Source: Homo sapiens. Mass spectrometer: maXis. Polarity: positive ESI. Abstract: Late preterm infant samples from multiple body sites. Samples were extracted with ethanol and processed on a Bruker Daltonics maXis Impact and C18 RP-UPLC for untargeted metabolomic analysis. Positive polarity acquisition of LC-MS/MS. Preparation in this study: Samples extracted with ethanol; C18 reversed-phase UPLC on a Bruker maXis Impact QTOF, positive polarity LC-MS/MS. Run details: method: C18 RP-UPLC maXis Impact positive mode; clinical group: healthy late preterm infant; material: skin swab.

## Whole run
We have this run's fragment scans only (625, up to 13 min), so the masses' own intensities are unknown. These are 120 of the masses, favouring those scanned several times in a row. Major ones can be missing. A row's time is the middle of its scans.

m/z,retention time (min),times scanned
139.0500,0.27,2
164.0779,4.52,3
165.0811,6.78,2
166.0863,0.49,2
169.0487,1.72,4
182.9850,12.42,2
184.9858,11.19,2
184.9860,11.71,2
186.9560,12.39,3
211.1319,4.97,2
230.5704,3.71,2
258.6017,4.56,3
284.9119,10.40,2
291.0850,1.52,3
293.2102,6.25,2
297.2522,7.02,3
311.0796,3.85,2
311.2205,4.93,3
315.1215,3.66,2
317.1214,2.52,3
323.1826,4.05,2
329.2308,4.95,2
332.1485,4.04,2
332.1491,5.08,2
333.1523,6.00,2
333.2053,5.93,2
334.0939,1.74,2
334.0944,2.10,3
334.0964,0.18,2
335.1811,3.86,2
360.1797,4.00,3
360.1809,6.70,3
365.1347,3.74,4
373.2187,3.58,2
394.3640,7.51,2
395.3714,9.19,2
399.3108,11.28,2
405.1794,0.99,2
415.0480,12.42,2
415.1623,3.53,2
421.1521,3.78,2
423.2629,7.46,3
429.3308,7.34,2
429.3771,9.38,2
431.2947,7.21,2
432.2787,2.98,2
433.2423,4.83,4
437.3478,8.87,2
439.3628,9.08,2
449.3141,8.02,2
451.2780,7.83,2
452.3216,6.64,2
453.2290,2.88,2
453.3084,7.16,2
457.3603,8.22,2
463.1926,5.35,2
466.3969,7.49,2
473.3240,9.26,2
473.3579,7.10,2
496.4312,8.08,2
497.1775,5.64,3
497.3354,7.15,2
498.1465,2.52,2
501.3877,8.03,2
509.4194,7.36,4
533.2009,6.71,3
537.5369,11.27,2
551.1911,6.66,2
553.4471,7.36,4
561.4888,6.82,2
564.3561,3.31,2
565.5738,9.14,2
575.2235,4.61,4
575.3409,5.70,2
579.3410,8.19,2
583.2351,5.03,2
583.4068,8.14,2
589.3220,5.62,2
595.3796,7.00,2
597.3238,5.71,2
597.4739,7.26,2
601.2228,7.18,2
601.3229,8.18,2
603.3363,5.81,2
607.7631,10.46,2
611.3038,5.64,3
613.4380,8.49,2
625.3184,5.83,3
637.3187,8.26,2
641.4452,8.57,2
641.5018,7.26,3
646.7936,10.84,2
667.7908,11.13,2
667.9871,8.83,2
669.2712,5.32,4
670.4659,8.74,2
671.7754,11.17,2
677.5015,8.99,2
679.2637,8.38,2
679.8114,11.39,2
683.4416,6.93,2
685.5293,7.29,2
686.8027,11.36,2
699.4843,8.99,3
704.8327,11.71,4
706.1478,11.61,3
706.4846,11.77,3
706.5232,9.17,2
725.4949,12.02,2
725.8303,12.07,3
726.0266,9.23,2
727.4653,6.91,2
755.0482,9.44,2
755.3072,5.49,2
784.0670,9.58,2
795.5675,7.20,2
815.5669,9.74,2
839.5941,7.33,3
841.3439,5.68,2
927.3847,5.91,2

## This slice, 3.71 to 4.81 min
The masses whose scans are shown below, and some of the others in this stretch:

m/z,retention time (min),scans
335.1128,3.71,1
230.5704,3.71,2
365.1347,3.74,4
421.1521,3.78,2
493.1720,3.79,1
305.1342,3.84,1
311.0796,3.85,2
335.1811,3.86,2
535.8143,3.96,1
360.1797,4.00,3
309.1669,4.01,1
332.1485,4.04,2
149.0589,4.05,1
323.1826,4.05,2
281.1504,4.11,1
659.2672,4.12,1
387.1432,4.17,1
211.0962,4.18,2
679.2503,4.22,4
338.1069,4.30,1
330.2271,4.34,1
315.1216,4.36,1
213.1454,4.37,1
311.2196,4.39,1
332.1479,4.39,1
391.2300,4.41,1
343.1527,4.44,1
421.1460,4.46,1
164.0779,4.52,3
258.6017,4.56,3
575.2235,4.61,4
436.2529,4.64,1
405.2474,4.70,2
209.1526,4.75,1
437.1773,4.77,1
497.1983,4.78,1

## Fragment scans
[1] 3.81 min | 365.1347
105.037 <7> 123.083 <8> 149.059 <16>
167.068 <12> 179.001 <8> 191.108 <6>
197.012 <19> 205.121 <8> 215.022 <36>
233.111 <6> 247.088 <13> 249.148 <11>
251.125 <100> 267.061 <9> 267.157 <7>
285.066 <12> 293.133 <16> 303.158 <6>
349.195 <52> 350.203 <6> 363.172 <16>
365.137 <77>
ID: Best ion formula, uncertain: C20H22NaO5+. This scan alone may not settle the call.

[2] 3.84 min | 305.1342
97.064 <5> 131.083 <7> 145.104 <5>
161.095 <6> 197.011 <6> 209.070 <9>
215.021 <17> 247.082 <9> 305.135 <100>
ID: Best ion formula, uncertain: C15H22NaO5+. This scan alone may not settle the call.

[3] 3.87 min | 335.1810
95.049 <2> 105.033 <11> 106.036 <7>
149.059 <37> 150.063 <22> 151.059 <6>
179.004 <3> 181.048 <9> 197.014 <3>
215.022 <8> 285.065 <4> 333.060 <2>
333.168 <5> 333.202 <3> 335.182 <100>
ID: Best ion formula, uncertain: C17H28NaO5+. This ion alone may not settle the call. Confidence 0.60.
Assigned peaks: 95.049 C6H7O+; 105.033 C7H5O+; 149.059 C9H9O2+; 151.059 C5H11O5+ loss of C12H17Na; 335.182 C17H28NaO5+ (precursor)

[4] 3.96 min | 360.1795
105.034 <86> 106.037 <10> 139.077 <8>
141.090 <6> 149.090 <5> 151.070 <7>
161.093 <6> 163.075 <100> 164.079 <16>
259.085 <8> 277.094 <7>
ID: Tentatively Di(propylene glycol) dibenzoate, CC(COCC(C)OC(=O)c1ccccc1)OC(=O)c1ccccc1 (C20H22O5, [M+NH4]+). Confidence 0.62.
Chance of each structure for C20H22O5 [M+NH4]+: Di(propylene glycol) dibenzoate, CC(COCC(C)OC(=O)c1ccccc1)OC(=O)c1ccccc1, p=62%; 2-(2-benzoyloxypropoxy)propyl benzoate, CC(COC(=O)c1ccccc1)OCC(C)OC(=O)c1ccccc1, p=14%; 2-(1-benzoyloxypropan-2-yloxy)propyl benzoate, CC(COC(=O)c1ccccc1)OC(C)COC(=O)c1ccccc1, p=6%; 3-(3-benzoyloxypropoxy)propyl benzoate, O=C(OCCCOCCCOC(=O)c1ccccc1)c1ccccc1, p=4%; not listed, p=14%
Assigned peaks: 105.034 C7H5O+; 141.090 C8H13O2+; 163.075 C10H11O2+ loss of C10H15NO3

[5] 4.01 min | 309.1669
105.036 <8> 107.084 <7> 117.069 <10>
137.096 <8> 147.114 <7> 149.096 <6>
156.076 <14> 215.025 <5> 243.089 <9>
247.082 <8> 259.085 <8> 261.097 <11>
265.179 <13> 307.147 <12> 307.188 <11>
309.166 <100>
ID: Best ion formula, uncertain: C17H25O5+. This scan alone may not settle the call.

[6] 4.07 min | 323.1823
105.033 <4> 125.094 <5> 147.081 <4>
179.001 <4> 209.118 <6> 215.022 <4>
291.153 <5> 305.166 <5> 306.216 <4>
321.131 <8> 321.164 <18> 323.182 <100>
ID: Ion formula C16H28NaO5+; adduct and structure open. This scan alone may not settle the call.

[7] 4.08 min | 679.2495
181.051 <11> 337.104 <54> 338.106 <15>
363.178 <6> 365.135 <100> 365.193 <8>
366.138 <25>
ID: Ranked ion formulas (unconfirmed): C29H43O18+, score 0.23. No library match.

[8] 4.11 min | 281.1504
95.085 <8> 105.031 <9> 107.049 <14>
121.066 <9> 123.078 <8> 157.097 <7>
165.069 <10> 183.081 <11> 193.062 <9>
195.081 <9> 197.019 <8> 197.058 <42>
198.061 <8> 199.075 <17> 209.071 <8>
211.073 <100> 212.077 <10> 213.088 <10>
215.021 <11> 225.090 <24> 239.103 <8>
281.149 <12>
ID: Best ion formula, uncertain: C19H21O2+. Confidence 0.79.
Chance of each structure for C19H20O2 [M+H]+: 4-O-Methylhonokiol, C=CCc1ccc(O)c(-c2ccc(OC)c(CC=C)c2)c1, p=11%; 4-(4-methoxy-2-prop-2-enylphenyl)-2-prop-2-enylphenol, C=CCc1cc(-c2ccc(OC)cc2CC=C)ccc1O, p=6%; not listed, p=83%
Assigned peaks: 95.085 C7H11+ loss of C12H10O2; 107.049 C7H7O+ loss of C12H14O; 121.066 C8H9O+ loss of C11H12O; 165.069 C13H9+ loss of C6H12O2; 183.081 C13H11O+ loss of C6H10O; 193.062 C14H9O+ loss of C5H12O; 195.081 C14H11O+ loss of C5H10O; 197.058 C13H9O2+ loss of C6H12; 199.075 C13H11O2+ loss of C6H10; 211.073 C14H11O2+ loss of C5H10; 213.088 C14H13O2+ loss of C5H8; 225.090 C15H13O2+ loss of C4H8; 239.103 C16H15O2+ loss of C3H6

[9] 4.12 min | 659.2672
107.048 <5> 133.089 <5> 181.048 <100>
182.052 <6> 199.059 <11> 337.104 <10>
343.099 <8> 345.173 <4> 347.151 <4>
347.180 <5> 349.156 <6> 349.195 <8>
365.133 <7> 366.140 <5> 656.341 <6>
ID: Ion C34H43O13+, likely [M+H]+ of C34H42O13; structure open. Confidence 0.74.
Chance of each structure for C34H42O13 [M+H]+: COc1cc(C(=O)OCC2OC(OC(CCc3ccc(O)cc3)CC(O)CCc3ccc(O)cc3)C(O)C(O)C2O)cc(OC)c1O (in silico), p=13%; not listed, p=87%
Assigned peaks: 107.048 C7H7O+; 181.048 C9H9O4+; 199.059 C9H11O5+; 337.104 C20H17O5+; 345.173 C13H29O10+; 349.156 C26H21O+; 349.195 C27H25+; 365.133 C22H21O5+

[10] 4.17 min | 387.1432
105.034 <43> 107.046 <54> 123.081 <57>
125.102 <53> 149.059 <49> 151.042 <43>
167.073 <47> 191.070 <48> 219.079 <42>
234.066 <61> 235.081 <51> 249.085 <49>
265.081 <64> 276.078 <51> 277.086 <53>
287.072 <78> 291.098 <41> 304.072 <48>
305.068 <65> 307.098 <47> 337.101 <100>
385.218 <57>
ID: Best ion formula, uncertain: C21H23O7+. Confidence 0.60.
Chance of each structure for C21H22O7 [M+H]+: COc1cc(C2Oc3c(OC)cc(C=CC=O)cc3C2CO)cc(OC)c1O, p=20%; COC1OC2COC(c3ccccc3)OC2C(O)C1OC(=O)c1ccccc1, p=3%; not listed, p=77%
Assigned peaks: 105.034 C7H5O+; 123.081 C8H11O+; 149.059 C9H9O2+; 191.070 C11H11O3+ loss of C10H12O4; 219.079 C16H11O+ loss of C5H12O6; 235.081 C9H15O7+ loss of C12H8; 277.086 C18H13O3+; 287.072 C19H11O3+; 291.098 C19H15O3+; 307.098 C19H15O4+

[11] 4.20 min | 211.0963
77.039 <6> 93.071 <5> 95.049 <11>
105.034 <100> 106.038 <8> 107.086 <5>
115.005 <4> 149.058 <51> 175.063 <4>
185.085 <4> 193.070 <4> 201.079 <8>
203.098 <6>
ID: Likely 2-(2-Hydroxyethoxy)ethyl benzoate, O=C(OCCOCCO)c1ccccc1 (C11H14O4, [M+H]+). Confidence 0.72. Likely class: Benzene and substituted derivatives.
Chance of each structure for C11H14O4 [M+H]+: 2-(2-Hydroxyethoxy)ethyl benzoate, O=C(OCCOCCO)c1ccccc1, p=72%; not listed, p=28%
Assigned peaks: 77.039 C6H5+ phenyl; 93.071 C7H9+ loss of C4H6O4; 95.049 C6H7O+ loss of C5H8O3; 105.034 C7H5O+ benzoyl; 107.086 C8H11+ loss of C3H4O4; 149.058 C9H9O2+ (*CCOC(=O)c1ccccc1)

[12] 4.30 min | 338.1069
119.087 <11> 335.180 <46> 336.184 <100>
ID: Best ion formula, uncertain: C18H18NaO5+. What was isolated is the M+1 isotope of that ion.

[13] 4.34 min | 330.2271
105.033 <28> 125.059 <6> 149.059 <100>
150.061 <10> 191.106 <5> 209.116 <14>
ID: Ion C17H32NO5+, likely [M+NH4]+ of C17H28O5; structure open. This scan alone may not settle the call. Confidence 0.76.
Assigned peaks: 105.033 C7H5O+; 125.059 C7H9O2+; 149.059 C9H9O2+

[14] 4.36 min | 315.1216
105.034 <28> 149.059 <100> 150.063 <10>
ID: Likely Diethylene glycol dibenzoate, O=C(OCCOCCOC(=O)c1ccccc1)c1ccccc1 (C18H18O5, [M+H]+). This scan alone may not settle the call. Confidence 0.80.
Chance of each structure for C18H18O5 [M+H]+: Diethylene glycol dibenzoate, O=C(OCCOCCOC(=O)c1ccccc1)c1ccccc1, p=80%; not listed, p=20%
Assigned peaks: 105.034 C7H5O+ benzoyl; 149.059 C9H9O2+ (*CCOC(=O)c1ccccc1)

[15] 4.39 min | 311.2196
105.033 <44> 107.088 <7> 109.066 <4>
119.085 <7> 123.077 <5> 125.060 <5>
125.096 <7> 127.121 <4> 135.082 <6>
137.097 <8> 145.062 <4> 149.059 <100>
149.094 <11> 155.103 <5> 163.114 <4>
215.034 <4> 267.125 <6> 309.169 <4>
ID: Ion C18H31O4+, likely [M+H]+ of C18H30O4; structure open. Confidence 0.73.
Assigned peaks: 105.033 C7H5O+; 109.066 C7H9O+; 119.085 C9H11+ loss of C9H20O4; 125.060 C7H9O2+ loss of C11H22O2; 125.096 C8H13O+ loss of C10H18O3; 137.097 C9H13O+ loss of C9H18O3; 149.059 C9H9O2+; 149.094 C10H13O+ loss of C8H18O3

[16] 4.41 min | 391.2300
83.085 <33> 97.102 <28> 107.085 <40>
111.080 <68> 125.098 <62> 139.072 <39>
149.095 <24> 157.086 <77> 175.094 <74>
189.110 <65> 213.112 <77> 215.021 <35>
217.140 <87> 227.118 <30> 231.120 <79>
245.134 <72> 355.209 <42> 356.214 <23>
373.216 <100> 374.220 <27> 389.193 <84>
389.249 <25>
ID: Best ion formula, uncertain: C19H35O8+.
Assigned peaks: 83.085 C6H11+; 97.102 C7H13+; 107.085 C8H11+; 111.080 C7H11O+; 149.095 C10H13O+; 157.086 C8H13O3+; 175.094 C8H15O4+; 189.110 C9H17O4+; 213.112 C11H17O4+ loss of C8H18O4; 231.120 C11H19O5+ loss of C8H16O3; 245.134 C12H21O5+ loss of C7H14O3; 355.209 C19H31O6+ loss of 2 H2O; 373.216 C19H33O7+ loss of H2O

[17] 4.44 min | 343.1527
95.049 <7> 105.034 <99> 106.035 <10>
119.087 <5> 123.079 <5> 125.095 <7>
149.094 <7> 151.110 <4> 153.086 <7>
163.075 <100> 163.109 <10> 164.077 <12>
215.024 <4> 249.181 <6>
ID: Tentatively Di(propylene glycol) dibenzoate, CC(COCC(C)OC(=O)c1ccccc1)OC(=O)c1ccccc1 (C20H22O5, [M+H]+). Confidence 0.59. Likely class: Benzene and substituted derivatives.
Chance of each structure for C20H22O5 [M+H]+: Di(propylene glycol) dibenzoate, CC(COCC(C)OC(=O)c1ccccc1)OC(=O)c1ccccc1, p=59%; 2-(2-benzoyloxypropoxy)propyl benzoate, CC(COC(=O)c1ccccc1)OCC(C)OC(=O)c1ccccc1, p=11%; 3-(3-benzoyloxypropoxy)propyl benzoate, O=C(OCCCOCCCOC(=O)c1ccccc1)c1ccccc1, p=10%; 2-(1-benzoyloxypropan-2-yloxy)propyl benzoate, CC(COC(=O)c1ccccc1)OC(C)COC(=O)c1ccccc1, p=9%; not listed, p=11%
Assigned peaks: 95.049 C6H7O+; 105.034 C7H5O+; 119.087 C9H11+; 123.079 C8H11O+; 125.095 C8H13O+; 149.094 C10H13O+ loss of C10H10O4; 151.110 C10H15O+ loss of C10H8O4; 163.075 C10H11O2+ loss of C10H12O3; 163.109 C11H15O+ loss of C9H8O4

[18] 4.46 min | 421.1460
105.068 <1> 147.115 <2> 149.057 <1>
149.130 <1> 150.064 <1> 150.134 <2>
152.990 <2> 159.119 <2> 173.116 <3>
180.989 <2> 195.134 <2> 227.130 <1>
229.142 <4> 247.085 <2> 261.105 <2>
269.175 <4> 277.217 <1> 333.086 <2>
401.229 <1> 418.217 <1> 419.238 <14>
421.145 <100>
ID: Best ion formula, uncertain: C19H26NaO9+. This scan alone may not settle the call.

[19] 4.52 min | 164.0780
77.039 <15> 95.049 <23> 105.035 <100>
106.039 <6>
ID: Best ion formula, uncertain: C10H11O2+. What was isolated is the M+1 isotope of that ion.

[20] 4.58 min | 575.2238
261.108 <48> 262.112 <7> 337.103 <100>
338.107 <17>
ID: Best ion formula, uncertain: C31H36NaO9+. Confidence 0.60.

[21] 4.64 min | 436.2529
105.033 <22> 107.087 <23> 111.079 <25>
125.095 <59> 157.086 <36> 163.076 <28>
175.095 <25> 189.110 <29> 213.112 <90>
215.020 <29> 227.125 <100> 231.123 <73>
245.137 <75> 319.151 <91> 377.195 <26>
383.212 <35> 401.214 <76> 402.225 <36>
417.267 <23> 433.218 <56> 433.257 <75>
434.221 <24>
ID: Best ion formula, uncertain: C20H38NO9+. Confidence 0.74.
Assigned peaks: 105.033 C7H5O+; 107.087 C8H11+; 111.079 C7H11O+; 125.095 C8H13O+; 157.086 C8H13O3+; 163.076 C10H11O2+; 175.095 C8H15O4+; 189.110 C9H17O4+; 213.112 C11H17O4+; 227.125 C12H19O4+; 231.123 C11H19O5+; 245.137 C12H21O5+ loss of C8H17NO4; 319.151 C18H23O5+; 401.214 C20H33O8+ loss of H2O + NH3

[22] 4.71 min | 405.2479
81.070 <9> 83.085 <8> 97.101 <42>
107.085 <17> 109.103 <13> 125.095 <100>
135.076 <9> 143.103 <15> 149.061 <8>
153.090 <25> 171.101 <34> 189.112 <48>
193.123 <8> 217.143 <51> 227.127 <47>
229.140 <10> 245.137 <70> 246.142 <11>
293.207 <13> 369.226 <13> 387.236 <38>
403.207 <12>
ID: Best ion formula, uncertain: C20H37O8+.
Assigned peaks: 81.070 C6H9+; 83.085 C6H11+; 97.101 C7H13+; 107.085 C8H11+; 125.095 C8H13O+; 149.061 C9H9O2+; 153.090 C9H13O2+; 171.101 C9H15O3+; 189.112 C9H17O4+; 193.123 C12H17O2+; 217.143 C11H21O4+ loss of C9H16O4; 227.127 C12H19O4+ loss of C8H18O4; 229.140 C12H21O4+ loss of C8H16O4; 245.137 C12H21O5+ loss of C8H16O3; 293.207 C18H29O3+; 369.226 C20H33O6+ loss of 2 H2O; 387.236 C20H35O7+ loss of H2O

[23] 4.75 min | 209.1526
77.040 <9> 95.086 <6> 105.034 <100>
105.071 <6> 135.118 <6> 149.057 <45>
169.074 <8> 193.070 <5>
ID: Ion formula C13H21O2+; adduct and structure open. This scan alone may not settle the call. Confidence 0.96.
Assigned peaks: 77.040 C6H5+ loss of C7H16O2; 95.086 C7H11+ loss of C6H10O2; 105.034 C7H5O+; 135.118 C10H15+ loss of C3H6O2

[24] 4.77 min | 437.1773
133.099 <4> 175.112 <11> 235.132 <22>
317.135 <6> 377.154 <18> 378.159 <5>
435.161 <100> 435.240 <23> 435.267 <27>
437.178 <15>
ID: Ion C20H30NaO9+, likely [M+Na]+ of C20H30O9; structure open.

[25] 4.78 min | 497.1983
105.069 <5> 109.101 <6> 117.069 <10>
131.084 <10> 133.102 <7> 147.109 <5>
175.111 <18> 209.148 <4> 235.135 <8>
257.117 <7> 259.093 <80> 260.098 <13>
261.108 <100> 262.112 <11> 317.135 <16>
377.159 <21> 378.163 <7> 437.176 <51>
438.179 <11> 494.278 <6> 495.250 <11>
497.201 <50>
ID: Ion C22H34NaO11+, likely [M+Na]+ of C22H34O11; structure open. This scan alone may not settle the call. Confidence 0.91.
Assigned peaks: 109.101 C8H13+; 117.069 C9H9+; 133.102 C10H13+; 175.111 C12H15O+; 209.148 C11H22NaO2+; 257.117 C16H17O3+; 317.135 C16H22NaO5+ loss of C6H12O6; 437.176 C20H30NaO9+ loss of C2H4O2; 497.201 C22H34NaO11+ (precursor)

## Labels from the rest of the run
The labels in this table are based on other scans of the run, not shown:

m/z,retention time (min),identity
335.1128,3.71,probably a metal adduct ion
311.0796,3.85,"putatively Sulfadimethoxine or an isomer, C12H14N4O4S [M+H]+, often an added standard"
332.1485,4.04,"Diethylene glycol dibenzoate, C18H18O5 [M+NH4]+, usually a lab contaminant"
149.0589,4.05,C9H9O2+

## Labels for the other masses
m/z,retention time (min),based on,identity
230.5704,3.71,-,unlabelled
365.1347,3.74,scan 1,tentatively C20H22NaO5+
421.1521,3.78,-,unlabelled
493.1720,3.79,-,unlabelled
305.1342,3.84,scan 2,tentatively C15H22NaO5+
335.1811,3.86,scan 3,tentatively C17H28NaO5+
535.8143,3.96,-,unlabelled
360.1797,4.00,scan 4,"tentatively Di(propylene glycol) dibenzoate, C20H22O5 [M+NH4]+, usually a lab contaminant"
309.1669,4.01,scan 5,tentatively C17H25O5+
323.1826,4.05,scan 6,probably C16H28NaO5+
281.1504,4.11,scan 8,tentatively C19H21O2+
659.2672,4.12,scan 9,probably C34H42O13 [M+H]+
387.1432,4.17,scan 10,tentatively C21H23O7+
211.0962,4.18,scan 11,"likely 2-(2-Hydroxyethoxy)ethyl benzoate, C11H14O4 [M+H]+, usually a lab contaminant"
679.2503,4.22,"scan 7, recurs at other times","unlabelled (perhaps background, or a peak's tail)"
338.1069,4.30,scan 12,perhaps an isotope peak of C18H18NaO5+
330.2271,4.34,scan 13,probably C17H28O5 [M+NH4]+
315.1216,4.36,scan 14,"likely Diethylene glycol dibenzoate, C18H18O5 [M+H]+, usually a lab contaminant"
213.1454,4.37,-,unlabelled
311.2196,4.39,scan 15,probably C18H30O4 [M+H]+
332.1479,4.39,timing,"probably [M+NH4]+ of the molecule that gives 315.1216 (likely Diethylene glycol dibenzoate), usually a lab contaminant"
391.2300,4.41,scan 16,tentatively C19H35O8+
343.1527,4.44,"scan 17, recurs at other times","tentatively Di(propylene glycol) dibenzoate, C20H22O5 [M+H]+, usually a lab contaminant (perhaps background, or a peak's tail)"
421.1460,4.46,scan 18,tentatively C19H26NaO9+
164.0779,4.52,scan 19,perhaps an isotope peak of C10H11O2+
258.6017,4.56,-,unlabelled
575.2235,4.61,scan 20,tentatively C31H36NaO9+
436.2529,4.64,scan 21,tentatively C20H38NO9+
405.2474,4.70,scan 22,tentatively C20H37O8+
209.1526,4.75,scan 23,probably C13H21O2+
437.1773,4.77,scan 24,probably C20H30O9 [M+Na]+
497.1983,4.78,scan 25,probably C22H34O11 [M+Na]+

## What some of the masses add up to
- At 4.36 min, 2 masses probably come from one molecule, likely Diethylene glycol dibenzoate (C18H18O5), usually a lab contaminant: 315.1216 [M+H]+ and 332.1479 [M+NH4]+.